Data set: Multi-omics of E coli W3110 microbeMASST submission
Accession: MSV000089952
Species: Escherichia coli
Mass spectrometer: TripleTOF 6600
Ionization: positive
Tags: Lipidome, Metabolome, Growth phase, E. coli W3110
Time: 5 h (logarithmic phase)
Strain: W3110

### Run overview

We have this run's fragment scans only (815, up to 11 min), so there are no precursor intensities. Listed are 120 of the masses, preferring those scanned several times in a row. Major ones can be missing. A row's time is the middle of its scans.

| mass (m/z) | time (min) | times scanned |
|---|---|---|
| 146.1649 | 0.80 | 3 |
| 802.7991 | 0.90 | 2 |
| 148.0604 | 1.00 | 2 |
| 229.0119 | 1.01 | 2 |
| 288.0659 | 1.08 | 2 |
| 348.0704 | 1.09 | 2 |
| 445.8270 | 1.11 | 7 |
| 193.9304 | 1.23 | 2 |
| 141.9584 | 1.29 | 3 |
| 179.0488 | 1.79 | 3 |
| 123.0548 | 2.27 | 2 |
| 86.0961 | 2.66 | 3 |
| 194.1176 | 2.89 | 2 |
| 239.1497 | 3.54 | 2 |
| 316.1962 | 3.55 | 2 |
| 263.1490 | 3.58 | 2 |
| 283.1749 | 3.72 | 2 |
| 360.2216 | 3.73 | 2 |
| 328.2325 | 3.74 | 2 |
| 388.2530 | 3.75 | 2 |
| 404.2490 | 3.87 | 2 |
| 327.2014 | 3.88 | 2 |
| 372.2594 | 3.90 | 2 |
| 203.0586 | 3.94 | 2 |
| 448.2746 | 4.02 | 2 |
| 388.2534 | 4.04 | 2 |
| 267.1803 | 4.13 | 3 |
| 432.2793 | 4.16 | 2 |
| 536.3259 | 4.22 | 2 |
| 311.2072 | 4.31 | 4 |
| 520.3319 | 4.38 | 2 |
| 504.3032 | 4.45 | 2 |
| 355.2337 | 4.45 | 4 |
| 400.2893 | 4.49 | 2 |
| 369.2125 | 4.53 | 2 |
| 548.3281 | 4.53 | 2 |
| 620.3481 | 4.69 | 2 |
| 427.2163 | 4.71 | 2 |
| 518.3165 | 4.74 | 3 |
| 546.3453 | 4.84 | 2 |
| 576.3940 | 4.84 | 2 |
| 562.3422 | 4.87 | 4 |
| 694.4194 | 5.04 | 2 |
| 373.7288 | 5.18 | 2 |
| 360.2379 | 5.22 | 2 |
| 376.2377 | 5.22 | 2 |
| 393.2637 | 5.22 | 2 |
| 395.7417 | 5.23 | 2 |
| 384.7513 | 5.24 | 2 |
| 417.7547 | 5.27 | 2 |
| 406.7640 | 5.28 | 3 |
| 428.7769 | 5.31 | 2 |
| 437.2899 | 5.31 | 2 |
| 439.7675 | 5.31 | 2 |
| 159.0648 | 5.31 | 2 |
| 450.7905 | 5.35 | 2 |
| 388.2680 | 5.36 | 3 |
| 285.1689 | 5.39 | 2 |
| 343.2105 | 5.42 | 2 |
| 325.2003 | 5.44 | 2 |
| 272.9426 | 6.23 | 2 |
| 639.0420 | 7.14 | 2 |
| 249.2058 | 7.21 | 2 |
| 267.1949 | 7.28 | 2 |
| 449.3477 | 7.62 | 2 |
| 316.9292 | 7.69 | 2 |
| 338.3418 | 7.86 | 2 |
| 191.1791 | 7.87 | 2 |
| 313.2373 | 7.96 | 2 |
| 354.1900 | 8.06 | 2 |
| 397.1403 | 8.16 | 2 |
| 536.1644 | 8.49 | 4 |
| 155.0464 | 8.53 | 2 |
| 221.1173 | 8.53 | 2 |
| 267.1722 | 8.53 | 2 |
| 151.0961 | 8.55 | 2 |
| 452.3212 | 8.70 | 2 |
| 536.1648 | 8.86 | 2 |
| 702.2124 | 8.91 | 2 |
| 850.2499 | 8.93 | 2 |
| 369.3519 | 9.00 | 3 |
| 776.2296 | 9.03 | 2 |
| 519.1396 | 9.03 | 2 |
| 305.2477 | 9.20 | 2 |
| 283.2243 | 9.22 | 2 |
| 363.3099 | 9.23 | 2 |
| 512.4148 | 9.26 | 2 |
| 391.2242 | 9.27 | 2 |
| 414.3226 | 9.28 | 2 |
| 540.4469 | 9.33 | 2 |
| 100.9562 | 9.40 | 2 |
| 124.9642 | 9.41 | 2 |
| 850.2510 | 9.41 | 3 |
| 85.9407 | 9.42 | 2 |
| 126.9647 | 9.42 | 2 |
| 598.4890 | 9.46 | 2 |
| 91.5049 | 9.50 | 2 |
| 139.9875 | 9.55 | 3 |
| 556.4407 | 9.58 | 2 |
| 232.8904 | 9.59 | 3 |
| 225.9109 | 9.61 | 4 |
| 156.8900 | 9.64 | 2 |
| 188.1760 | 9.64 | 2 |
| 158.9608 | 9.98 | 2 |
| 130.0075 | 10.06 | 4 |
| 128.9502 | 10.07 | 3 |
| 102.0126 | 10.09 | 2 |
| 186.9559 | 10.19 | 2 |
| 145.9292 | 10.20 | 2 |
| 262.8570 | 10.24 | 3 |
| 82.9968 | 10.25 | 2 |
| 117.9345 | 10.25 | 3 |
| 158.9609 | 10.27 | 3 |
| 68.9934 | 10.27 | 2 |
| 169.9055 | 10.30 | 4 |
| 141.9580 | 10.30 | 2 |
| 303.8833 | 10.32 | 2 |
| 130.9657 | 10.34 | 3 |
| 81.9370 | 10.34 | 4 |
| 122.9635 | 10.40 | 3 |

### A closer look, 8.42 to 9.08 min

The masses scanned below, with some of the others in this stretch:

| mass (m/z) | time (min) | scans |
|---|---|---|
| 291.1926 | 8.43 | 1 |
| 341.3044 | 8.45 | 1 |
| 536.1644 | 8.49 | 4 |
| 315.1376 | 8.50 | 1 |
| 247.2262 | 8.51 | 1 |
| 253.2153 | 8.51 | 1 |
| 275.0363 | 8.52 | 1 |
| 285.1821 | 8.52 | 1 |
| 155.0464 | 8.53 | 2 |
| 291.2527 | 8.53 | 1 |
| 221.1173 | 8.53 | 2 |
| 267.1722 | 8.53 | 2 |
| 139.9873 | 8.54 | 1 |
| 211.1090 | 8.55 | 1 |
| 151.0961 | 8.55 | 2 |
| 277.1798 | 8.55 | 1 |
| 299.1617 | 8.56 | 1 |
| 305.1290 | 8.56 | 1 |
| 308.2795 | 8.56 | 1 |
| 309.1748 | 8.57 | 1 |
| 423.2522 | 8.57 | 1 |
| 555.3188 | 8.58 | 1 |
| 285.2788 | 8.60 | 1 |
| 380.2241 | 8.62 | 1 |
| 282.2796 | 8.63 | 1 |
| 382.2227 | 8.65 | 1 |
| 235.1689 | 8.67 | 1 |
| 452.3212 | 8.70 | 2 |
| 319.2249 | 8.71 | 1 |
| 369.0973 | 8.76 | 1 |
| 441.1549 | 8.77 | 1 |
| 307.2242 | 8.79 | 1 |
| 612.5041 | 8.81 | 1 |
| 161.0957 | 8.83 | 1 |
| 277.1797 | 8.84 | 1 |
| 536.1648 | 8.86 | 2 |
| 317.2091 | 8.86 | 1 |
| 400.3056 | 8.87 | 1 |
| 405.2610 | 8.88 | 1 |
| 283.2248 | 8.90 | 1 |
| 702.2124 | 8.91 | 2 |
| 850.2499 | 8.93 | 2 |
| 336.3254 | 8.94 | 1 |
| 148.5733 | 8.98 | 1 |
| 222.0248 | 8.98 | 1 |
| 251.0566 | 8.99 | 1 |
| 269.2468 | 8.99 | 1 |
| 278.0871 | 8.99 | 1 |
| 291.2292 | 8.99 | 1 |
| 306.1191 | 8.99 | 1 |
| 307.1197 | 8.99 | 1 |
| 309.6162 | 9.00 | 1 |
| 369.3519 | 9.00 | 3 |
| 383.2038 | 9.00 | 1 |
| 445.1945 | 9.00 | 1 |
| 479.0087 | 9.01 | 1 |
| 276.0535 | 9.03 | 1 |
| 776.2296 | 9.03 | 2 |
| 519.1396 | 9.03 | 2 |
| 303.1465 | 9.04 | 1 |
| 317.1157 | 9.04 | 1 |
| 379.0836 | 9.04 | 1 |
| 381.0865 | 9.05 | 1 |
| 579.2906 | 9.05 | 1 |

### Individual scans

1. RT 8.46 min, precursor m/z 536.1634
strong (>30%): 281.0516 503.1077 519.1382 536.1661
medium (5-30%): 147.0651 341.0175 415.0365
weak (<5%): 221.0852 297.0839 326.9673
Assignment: Likely siloxane background ion.

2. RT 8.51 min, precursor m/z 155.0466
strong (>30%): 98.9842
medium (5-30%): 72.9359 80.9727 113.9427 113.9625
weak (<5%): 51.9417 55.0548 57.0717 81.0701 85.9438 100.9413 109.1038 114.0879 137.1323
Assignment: Likely Diethyl hydrogen phosphate, CCOP(=O)(O)OCC (C4H11O4P, [M+H]+). Class: Organic phosphoric acids and derivatives.
Peak assignments:
- 80.9727 = H2O3P+
- 98.9842 = H4O4P+
Chance of each structure for C4H11O4P [M+H]+:
- Diethyl hydrogen phosphate, CCOP(=O)(O)OCC, p=87%
- other, p=13%

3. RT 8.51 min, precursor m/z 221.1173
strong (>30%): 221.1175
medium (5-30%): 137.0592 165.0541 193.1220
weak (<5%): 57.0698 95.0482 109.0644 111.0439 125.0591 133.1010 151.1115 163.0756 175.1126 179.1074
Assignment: Ion formula C13H17O3+; adduct and structure open.
Peak assignments:
- 57.0698 = C4H9+
- 111.0439 = C6H7O2+
- 125.0591 = C7H9O2+
- 133.1010 = C10H13+
- 137.0592 = C8H9O2+
- 151.1115 = C10H15O+
- 165.0541 = C9H9O3+
- 193.1220 = C12H17O2+
- 221.1175 = C13H17O3+ precursor

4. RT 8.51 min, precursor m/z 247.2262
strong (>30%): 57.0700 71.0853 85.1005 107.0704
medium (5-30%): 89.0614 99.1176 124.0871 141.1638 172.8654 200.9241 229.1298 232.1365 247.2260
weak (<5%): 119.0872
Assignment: [M+H]+ of C14H30O3; a weak lead is 2-(2-decoxyethoxy)ethanol, CCCCCCCCCCOCCOCCO or something close to it. Class: Organooxygen compounds.
Peak assignments:
- 57.0700 = C4H9+
- 71.0853 = C5H11+
- 85.1005 = C6H13+
- 99.1176 = C7H15+
- 107.0704 = C4H11O3+
- 141.1638 = C10H21+
- 247.2260 = C14H31O3+ precursor

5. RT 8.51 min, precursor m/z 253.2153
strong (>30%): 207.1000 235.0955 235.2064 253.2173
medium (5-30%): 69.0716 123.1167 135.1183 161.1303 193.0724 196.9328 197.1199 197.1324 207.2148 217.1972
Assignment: Tentative composition C16H29O2+. Some main peaks are unassigned, so the spectrum may be mixed.

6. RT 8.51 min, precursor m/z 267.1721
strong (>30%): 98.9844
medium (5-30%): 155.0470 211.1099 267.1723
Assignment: Best structure, with high confidence: Tributyl phosphate, CCCCOP(=O)(OCCCC)OCCCC (C12H27O4P, [M+H]+). Class: Organic phosphoric acids and derivatives.
Peak assignments:
- 98.9844 = H4O4P+
- 155.0470 = C4H12O4P+
- 211.1099 = C8H20O4P+
- 267.1723 = C12H28O4P+ precursor
Chance of each structure for C12H27O4P [M+H]+:
- Tributyl phosphate, CCCCOP(=O)(OCCCC)OCCCC, p=92%
- other, p=8%

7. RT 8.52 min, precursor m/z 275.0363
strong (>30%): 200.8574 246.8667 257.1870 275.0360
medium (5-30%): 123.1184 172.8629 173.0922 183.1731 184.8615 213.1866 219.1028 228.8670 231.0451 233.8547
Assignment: Losses from the precursor: CO2 to 231.0451. Formula: undetermined. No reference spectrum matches.

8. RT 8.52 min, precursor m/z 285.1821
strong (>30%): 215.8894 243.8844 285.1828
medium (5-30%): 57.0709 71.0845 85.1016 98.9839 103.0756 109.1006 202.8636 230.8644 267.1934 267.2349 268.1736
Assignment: Elutes with scan 4, and the two masses fit one molecule, C14H30O3, as [M+H]+ there and [M+K]+ here. Without that clue: Tentative composition C12H30O5P+. This ion alone may not settle the call.

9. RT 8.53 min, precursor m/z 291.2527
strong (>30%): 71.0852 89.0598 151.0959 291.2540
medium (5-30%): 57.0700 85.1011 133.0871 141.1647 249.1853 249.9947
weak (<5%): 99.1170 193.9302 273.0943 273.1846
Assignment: [M+H]+ of C16H34O4; a weak lead is 2-[2-(2-decoxyethoxy)ethoxy]ethanol, CCCCCCCCCCOCCOCCOCCO or something close to it. Class: Organooxygen compounds.
Peak assignments:
- 57.0700 = C4H9+
- 71.0852 = C5H11+
- 85.1011 = C6H13+
- 99.1170 = C7H15+
- 151.0959 = C6H15O4+
- 291.2540 = C16H35O4+ precursor

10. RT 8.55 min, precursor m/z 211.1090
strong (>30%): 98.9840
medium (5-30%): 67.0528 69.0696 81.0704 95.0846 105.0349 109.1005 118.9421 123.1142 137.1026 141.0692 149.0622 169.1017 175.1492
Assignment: Tentative composition C8H20O4P+. Class: Organic phosphoric acids and derivatives.
Peak assignments:
- 67.0528 = C5H7+
- 69.0696 = C5H9+
- 81.0704 = C6H9+
- 95.0846 = C7H11+
- 98.9840 = H4O4P+
- 109.1005 = C8H13+
Chance of each structure for C8H19O4P [M+H]+:
- Di-n-butyl phosphate, CCCCOP(=O)(O)OCCCC, p=12%
- Octyl dihydrogen phosphate, CCCCCCCCOP(=O)(O)O, p=5%
- other, p=83%

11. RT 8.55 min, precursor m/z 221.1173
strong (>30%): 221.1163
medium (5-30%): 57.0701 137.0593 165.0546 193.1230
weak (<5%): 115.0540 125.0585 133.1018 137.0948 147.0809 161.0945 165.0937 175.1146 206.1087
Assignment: Ion formula C13H17O3+; adduct and structure open.
Peak assignments:
- 57.0701 = C4H9+
- 115.0540 = C9H7+
- 125.0585 = C7H9O2+
- 133.1018 = C10H13+
- 137.0593 = C8H9O2+
- 137.0948 = C9H13O+
- 147.0809 = C10H11O+
- 161.0945 = C11H13O+
- 165.0546 = C9H9O3+
- 193.1230 = C12H17O2+
- 221.1163 = C13H17O3+ precursor

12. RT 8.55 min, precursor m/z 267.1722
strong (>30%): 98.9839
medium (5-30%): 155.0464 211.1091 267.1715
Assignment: Best structure, with high confidence: Tributyl phosphate, CCCCOP(=O)(OCCCC)OCCCC (C12H27O4P, [M+H]+). Class: Organic phosphoric acids and derivatives.
Peak assignments:
- 98.9839 = H4O4P+
- 155.0464 = C4H12O4P+
- 211.1091 = C8H20O4P+
- 267.1715 = C12H28O4P+ precursor
Chance of each structure for C12H27O4P [M+H]+:
- Tributyl phosphate, CCCCOP(=O)(OCCCC)OCCCC, p=92%
- other, p=8%

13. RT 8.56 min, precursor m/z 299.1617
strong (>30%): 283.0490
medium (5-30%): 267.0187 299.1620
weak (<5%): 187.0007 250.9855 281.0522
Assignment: Ion formula C17H24NaO3+; adduct and structure open. This ion alone may not settle the call. Some main peaks are unassigned, so the spectrum may be mixed.

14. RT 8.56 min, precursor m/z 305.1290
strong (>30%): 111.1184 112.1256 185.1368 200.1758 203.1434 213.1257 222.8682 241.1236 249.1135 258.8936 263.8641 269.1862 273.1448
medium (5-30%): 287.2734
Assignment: Appears at about the same time as scan 6, and together they fit one molecule, C12H27O4P, as [M+H]+ there and [M+K]+ here. The ion is then C12H27KO4P+.

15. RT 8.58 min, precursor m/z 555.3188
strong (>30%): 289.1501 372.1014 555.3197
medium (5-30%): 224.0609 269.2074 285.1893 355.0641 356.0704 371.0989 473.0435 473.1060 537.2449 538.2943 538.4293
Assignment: Comes out with scan 6, and the two masses fit one molecule, C12H27O4P, as [M+H]+ there and [2M+Na]+ here. So this ion is probably C24H54NaO8P2+.

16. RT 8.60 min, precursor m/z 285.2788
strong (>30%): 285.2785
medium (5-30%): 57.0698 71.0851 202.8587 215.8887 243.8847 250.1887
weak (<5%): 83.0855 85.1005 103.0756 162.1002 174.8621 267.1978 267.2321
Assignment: Tentative composition C18H37O2+.

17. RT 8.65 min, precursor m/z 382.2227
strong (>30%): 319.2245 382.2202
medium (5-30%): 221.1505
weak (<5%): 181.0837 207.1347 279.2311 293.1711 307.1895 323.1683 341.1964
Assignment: Tentative composition C20H32NO6+.

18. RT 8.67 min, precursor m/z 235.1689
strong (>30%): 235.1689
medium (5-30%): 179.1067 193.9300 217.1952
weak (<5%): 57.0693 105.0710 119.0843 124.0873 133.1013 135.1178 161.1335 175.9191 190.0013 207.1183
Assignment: Likely formula C15H22O2 ([M+H]+, ion C15H23O2+).

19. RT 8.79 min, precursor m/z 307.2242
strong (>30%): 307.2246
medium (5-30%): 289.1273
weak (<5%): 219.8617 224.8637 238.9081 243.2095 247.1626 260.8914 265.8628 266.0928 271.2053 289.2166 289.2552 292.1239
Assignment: Formula: undetermined. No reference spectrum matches.

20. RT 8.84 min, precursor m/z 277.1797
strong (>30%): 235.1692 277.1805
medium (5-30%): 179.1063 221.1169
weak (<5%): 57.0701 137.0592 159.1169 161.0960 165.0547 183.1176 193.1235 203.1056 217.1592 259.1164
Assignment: Ion formula C17H25O3+; adduct and structure open.
Peak assignments:
- 159.1169 = C12H15+
- 161.0960 = C11H13O+
- 165.0547 = C9H9O3+
- 179.1063 = C11H15O2+
- 221.1169 = C13H17O3+
- 235.1692 = C15H23O2+
- 277.1805 = C17H25O3+ precursor

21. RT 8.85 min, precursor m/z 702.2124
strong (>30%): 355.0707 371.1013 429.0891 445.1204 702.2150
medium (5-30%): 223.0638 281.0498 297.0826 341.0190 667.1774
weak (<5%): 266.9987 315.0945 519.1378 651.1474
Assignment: Likely siloxane background ion.

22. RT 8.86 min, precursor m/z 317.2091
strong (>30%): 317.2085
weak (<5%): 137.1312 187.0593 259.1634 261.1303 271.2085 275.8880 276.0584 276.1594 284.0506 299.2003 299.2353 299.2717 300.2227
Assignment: Tentative composition C20H29O3+. This spectrum alone may not be enough to confirm it.

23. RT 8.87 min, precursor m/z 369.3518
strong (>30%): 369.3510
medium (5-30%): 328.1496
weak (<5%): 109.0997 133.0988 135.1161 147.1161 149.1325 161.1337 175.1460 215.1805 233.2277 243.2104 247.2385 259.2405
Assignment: Ion formula C27H45+; adduct and structure open.

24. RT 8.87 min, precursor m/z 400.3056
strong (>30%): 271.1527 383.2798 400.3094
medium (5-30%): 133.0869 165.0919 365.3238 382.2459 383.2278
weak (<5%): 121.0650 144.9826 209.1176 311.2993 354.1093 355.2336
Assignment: Losses from the precursor: NH3 to 383.2798. Ranked ion formulas (unconfirmed): C22H42NO5+, score 0.84. Top candidate: [M+NH4]+ of C22H38O5. If C22H42NO5+: assigned ions: 383.2798 C22H39O5+, 271.1527 C14H23O5+, 209.1176 C12H17O3+. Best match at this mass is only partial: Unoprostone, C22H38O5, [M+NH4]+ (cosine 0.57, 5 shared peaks).

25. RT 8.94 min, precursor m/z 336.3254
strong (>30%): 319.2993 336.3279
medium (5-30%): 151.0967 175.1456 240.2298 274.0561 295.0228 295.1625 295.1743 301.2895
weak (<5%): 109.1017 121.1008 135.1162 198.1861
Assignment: Losses from the precursor: NH3 to 319.2993. Ranked ion formulas (unconfirmed): C22H42NO+, score 0.85. Top candidate: [M+H]+ of C22H41NO. If C22H42NO+: peaks explained: 319.2993 C22H39O+, 301.2895 C22H37+, 240.2298 C15H30NO+, 135.1162 C10H15+, 121.1008 C9H13+, 109.1017 C8H13+. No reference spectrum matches.

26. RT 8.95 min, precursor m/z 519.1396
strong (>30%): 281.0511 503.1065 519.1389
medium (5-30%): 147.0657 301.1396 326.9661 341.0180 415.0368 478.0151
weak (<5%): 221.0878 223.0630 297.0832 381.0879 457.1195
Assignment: Likely siloxane background ion.

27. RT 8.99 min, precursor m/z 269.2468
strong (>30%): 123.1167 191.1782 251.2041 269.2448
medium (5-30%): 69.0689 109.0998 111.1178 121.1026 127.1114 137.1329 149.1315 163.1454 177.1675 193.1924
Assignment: Ion formula C17H33O2+; adduct and structure open.

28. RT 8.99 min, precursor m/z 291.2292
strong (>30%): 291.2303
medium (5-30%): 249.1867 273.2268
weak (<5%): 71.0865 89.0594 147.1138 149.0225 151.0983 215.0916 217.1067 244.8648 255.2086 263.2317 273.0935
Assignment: Ion formula C17H32NaO2+; adduct and structure open. This ion alone may not settle the call.

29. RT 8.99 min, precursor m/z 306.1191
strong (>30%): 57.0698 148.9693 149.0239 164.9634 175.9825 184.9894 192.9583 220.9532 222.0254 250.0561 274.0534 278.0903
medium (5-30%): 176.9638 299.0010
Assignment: Losses from the precursor: C4H8 to 250.0561. By mass alone: 57.0698 C4H9+. Formula: undetermined. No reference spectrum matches.

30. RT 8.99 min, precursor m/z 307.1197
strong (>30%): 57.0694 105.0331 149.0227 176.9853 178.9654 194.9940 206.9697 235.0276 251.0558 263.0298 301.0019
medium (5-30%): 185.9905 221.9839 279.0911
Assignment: Losses from the precursor: C4H8 to 251.0558. By mass alone: 57.0694 C4H9+. Formula: undetermined. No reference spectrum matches.

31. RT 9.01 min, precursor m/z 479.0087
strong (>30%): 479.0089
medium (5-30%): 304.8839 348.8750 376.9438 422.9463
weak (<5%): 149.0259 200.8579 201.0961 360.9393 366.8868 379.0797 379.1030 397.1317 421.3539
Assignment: Likely inorganic or metal-containing ion.

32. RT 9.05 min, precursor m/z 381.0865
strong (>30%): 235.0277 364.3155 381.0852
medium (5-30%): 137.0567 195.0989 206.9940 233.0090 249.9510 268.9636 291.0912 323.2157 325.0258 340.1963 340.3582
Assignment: Losses from the precursor: C6H10O4 to 235.0277. Formula: undetermined. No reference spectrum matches.

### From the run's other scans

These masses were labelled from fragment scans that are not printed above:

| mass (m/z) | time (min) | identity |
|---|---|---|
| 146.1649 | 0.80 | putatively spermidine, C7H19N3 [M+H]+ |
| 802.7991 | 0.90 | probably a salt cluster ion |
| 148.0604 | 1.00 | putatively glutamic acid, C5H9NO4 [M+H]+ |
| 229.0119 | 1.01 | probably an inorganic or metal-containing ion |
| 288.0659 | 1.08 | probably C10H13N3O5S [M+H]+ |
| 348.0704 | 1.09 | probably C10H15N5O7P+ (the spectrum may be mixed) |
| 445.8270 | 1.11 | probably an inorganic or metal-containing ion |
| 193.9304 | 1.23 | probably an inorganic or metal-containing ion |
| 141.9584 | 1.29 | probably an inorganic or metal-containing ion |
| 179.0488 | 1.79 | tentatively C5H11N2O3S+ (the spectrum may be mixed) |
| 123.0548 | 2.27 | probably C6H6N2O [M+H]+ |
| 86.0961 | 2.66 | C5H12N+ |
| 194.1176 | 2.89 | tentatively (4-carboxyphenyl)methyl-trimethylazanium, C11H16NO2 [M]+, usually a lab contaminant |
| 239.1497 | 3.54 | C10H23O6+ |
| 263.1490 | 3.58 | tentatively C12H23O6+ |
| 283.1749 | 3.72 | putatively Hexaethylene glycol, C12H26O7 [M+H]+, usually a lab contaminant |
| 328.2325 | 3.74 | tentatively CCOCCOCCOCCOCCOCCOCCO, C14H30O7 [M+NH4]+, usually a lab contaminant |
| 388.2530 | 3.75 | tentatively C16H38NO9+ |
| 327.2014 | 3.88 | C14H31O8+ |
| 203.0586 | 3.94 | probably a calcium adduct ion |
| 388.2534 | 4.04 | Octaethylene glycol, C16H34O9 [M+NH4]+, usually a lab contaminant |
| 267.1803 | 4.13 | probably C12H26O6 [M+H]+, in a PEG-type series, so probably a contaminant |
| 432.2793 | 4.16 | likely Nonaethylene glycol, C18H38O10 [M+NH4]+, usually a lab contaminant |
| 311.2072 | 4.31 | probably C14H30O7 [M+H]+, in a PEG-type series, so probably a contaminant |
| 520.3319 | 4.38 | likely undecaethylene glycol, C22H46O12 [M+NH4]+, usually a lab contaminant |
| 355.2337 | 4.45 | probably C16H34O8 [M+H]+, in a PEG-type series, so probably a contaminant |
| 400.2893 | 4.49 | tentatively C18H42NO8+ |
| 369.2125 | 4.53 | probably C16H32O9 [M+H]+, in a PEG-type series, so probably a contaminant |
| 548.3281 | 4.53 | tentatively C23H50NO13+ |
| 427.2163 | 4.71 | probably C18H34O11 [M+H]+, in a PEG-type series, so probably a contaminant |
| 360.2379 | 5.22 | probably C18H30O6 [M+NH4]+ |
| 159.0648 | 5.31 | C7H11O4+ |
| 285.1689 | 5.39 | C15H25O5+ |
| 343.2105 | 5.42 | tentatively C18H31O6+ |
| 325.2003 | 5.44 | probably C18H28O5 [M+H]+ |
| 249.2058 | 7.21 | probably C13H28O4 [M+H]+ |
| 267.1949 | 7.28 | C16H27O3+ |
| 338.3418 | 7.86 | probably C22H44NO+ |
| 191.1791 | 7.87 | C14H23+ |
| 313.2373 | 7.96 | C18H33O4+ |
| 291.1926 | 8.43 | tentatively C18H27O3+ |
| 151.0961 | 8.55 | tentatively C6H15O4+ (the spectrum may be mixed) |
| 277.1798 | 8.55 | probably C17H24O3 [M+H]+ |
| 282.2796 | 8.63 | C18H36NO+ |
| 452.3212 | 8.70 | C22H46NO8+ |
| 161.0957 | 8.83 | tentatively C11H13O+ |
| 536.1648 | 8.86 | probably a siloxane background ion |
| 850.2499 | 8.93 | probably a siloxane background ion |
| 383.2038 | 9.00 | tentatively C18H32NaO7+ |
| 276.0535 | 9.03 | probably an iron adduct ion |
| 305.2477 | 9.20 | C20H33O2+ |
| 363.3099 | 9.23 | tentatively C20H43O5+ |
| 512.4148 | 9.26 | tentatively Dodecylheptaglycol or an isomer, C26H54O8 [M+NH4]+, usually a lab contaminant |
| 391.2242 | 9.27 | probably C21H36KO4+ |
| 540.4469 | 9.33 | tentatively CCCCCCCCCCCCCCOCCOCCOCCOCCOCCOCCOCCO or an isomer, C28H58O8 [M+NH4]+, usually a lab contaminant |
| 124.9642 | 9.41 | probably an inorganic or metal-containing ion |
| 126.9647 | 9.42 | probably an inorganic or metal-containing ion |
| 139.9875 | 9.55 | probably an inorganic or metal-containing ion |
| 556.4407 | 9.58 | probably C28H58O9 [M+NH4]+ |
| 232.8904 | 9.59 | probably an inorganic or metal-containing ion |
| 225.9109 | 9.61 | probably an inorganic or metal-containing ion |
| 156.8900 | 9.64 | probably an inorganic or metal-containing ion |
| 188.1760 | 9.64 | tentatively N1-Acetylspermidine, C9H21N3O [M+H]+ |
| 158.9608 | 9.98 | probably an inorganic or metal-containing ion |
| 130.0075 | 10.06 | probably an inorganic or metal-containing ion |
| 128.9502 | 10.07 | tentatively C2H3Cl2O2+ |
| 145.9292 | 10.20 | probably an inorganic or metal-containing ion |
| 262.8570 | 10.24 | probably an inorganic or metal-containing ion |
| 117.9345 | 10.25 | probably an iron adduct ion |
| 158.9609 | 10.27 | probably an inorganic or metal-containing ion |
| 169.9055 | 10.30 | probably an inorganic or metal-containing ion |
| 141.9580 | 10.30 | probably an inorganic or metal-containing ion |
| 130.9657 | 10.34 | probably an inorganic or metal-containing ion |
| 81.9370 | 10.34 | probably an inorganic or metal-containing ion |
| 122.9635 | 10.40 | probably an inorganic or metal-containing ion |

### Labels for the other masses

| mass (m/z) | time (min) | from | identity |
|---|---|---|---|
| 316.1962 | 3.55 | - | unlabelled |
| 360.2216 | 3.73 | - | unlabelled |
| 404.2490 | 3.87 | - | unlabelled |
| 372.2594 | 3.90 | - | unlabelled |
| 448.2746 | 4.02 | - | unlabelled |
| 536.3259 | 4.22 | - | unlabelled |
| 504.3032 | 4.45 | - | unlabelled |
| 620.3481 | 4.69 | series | probably an ethoxylated polymer, one of a series 44.026 Da apart in neutral mass |
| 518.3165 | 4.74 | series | probably an ethoxylated polymer, one of a series 44.026 Da apart in neutral mass |
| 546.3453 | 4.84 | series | probably an ethoxylated polymer, one of a series 44.026 Da apart in neutral mass |
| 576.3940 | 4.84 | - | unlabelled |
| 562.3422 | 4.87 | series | probably an ethoxylated polymer, one of a series 44.026 Da apart in neutral mass |
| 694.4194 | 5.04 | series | probably an ethoxylated polymer, one of a series 44.026 Da apart in neutral mass |
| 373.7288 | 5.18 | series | probably an ethoxylated polymer, one of a series 44.026 Da apart in neutral mass |
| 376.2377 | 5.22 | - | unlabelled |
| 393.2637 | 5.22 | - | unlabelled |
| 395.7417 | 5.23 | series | probably an ethoxylated polymer, one of a series 44.026 Da apart in neutral mass |
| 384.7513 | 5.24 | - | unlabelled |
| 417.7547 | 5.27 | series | probably an ethoxylated polymer, one of a series 44.026 Da apart in neutral mass |
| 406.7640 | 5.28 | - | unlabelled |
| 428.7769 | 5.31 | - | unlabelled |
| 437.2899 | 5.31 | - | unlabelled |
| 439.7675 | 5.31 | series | probably an ethoxylated polymer, one of a series 44.026 Da apart in neutral mass |
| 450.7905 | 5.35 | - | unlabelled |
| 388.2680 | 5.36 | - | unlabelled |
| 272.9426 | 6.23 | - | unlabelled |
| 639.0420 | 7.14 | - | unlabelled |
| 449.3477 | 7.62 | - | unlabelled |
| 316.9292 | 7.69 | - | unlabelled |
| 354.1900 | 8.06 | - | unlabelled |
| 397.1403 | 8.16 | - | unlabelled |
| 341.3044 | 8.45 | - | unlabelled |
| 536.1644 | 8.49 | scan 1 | probably a siloxane background ion |
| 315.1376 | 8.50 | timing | probably [M+K]+ of the molecule that gives 277.1798 (C17H24O3) |
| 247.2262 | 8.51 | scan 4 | tentatively 2-(2-decoxyethoxy)ethanol or an isomer, C14H30O3 [M+H]+, usually a lab contaminant |
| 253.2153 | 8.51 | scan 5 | tentatively C16H29O2+ (the spectrum may be mixed) |
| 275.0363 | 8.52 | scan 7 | unlabelled |
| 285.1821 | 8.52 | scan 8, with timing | tentatively C12H30O5P+, though it may just be [M+K]+ of the molecule that gives 247.2262 (tentatively 2-(2-decoxyethoxy)ethanol or an isomer), usually a lab contaminant |
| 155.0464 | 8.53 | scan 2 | likely Diethyl hydrogen phosphate, C4H11O4P [M+H]+, usually a lab contaminant |
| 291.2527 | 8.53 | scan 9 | tentatively 2-[2-(2-decoxyethoxy)ethoxy]ethanol or an isomer, C16H34O4 [M+H]+, usually a lab contaminant |
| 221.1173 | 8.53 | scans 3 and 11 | C13H17O3+ |
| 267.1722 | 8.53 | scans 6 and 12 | Tributyl phosphate, C12H27O4P [M+H]+, usually a lab contaminant |
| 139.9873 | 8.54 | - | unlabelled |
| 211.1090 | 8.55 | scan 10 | tentatively C8H20O4P+ |
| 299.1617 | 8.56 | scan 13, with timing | probably [M+Na]+ of the molecule that gives 277.1798 (C17H24O3) |
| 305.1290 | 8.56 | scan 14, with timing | probably [M+K]+ of the molecule that gives 267.1722 (Tributyl phosphate), usually a lab contaminant |
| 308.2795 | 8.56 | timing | probably [M+NH4]+ of the molecule that gives 291.2527 (tentatively 2-[2-(2-decoxyethoxy)ethoxy]ethanol or an isomer), usually a lab contaminant |
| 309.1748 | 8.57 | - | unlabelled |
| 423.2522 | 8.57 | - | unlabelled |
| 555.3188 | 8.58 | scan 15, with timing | probably [2M+Na]+ of the molecule that gives 267.1722 (Tributyl phosphate), usually a lab contaminant |
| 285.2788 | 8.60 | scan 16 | tentatively C18H37O2+ |
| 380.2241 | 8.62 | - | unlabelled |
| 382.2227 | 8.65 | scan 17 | tentatively C20H32NO6+ |
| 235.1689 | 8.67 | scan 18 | probably C15H22O2 [M+H]+ |
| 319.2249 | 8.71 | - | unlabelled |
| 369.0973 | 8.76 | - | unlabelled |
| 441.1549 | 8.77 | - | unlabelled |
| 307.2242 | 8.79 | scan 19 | unlabelled |
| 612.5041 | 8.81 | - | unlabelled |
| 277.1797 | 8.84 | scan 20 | C17H25O3+ |
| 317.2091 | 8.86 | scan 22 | tentatively C20H29O3+ |
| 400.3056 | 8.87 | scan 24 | unlabelled |
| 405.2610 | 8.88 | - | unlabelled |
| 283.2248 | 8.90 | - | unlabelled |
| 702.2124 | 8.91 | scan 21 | probably a siloxane background ion |
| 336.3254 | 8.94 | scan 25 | unlabelled |
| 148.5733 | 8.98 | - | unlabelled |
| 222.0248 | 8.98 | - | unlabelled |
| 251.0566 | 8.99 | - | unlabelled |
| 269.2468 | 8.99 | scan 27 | probably C17H33O2+ |
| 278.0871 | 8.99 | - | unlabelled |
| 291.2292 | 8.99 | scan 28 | probably C17H32NaO2+ |
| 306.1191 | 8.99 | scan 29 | unlabelled |
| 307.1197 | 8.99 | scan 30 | unlabelled |
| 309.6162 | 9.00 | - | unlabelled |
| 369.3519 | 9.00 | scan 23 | probably C27H45+ |
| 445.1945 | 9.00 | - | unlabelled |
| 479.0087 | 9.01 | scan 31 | probably an inorganic or metal-containing ion |
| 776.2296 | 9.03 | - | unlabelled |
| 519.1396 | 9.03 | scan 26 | probably a siloxane background ion |
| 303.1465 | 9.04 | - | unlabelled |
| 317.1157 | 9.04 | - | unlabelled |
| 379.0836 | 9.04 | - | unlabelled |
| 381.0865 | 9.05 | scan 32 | unlabelled |
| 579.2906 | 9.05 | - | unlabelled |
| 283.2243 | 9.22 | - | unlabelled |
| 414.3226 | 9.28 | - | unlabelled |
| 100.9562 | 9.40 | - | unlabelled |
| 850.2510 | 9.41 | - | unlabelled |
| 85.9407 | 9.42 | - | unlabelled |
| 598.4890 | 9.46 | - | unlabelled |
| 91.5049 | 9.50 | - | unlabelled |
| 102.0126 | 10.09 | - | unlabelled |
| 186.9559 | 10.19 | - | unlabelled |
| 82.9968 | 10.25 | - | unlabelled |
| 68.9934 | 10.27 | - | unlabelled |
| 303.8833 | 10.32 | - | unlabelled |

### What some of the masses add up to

- At 8.53 min, 2 masses probably come from one molecule, tentatively 2-[2-(2-decoxyethoxy)ethoxy]ethanol or an isomer (C16H34O4), usually a lab contaminant: 291.2527 [M+H]+ and 308.2795 [M+NH4]+.
- At 8.53 min, 3 masses probably come from one molecule, Tributyl phosphate (C12H27O4P), usually a lab contaminant: 267.1722 [M+H]+, 305.1290 [M+K]+ and 555.3188 [2M+Na]+.
- At 8.55 min, 3 masses probably come from one molecule, C17H24O3: 277.1798 [M+H]+, 299.1617 [M+Na]+ and 315.1376 [M+K]+.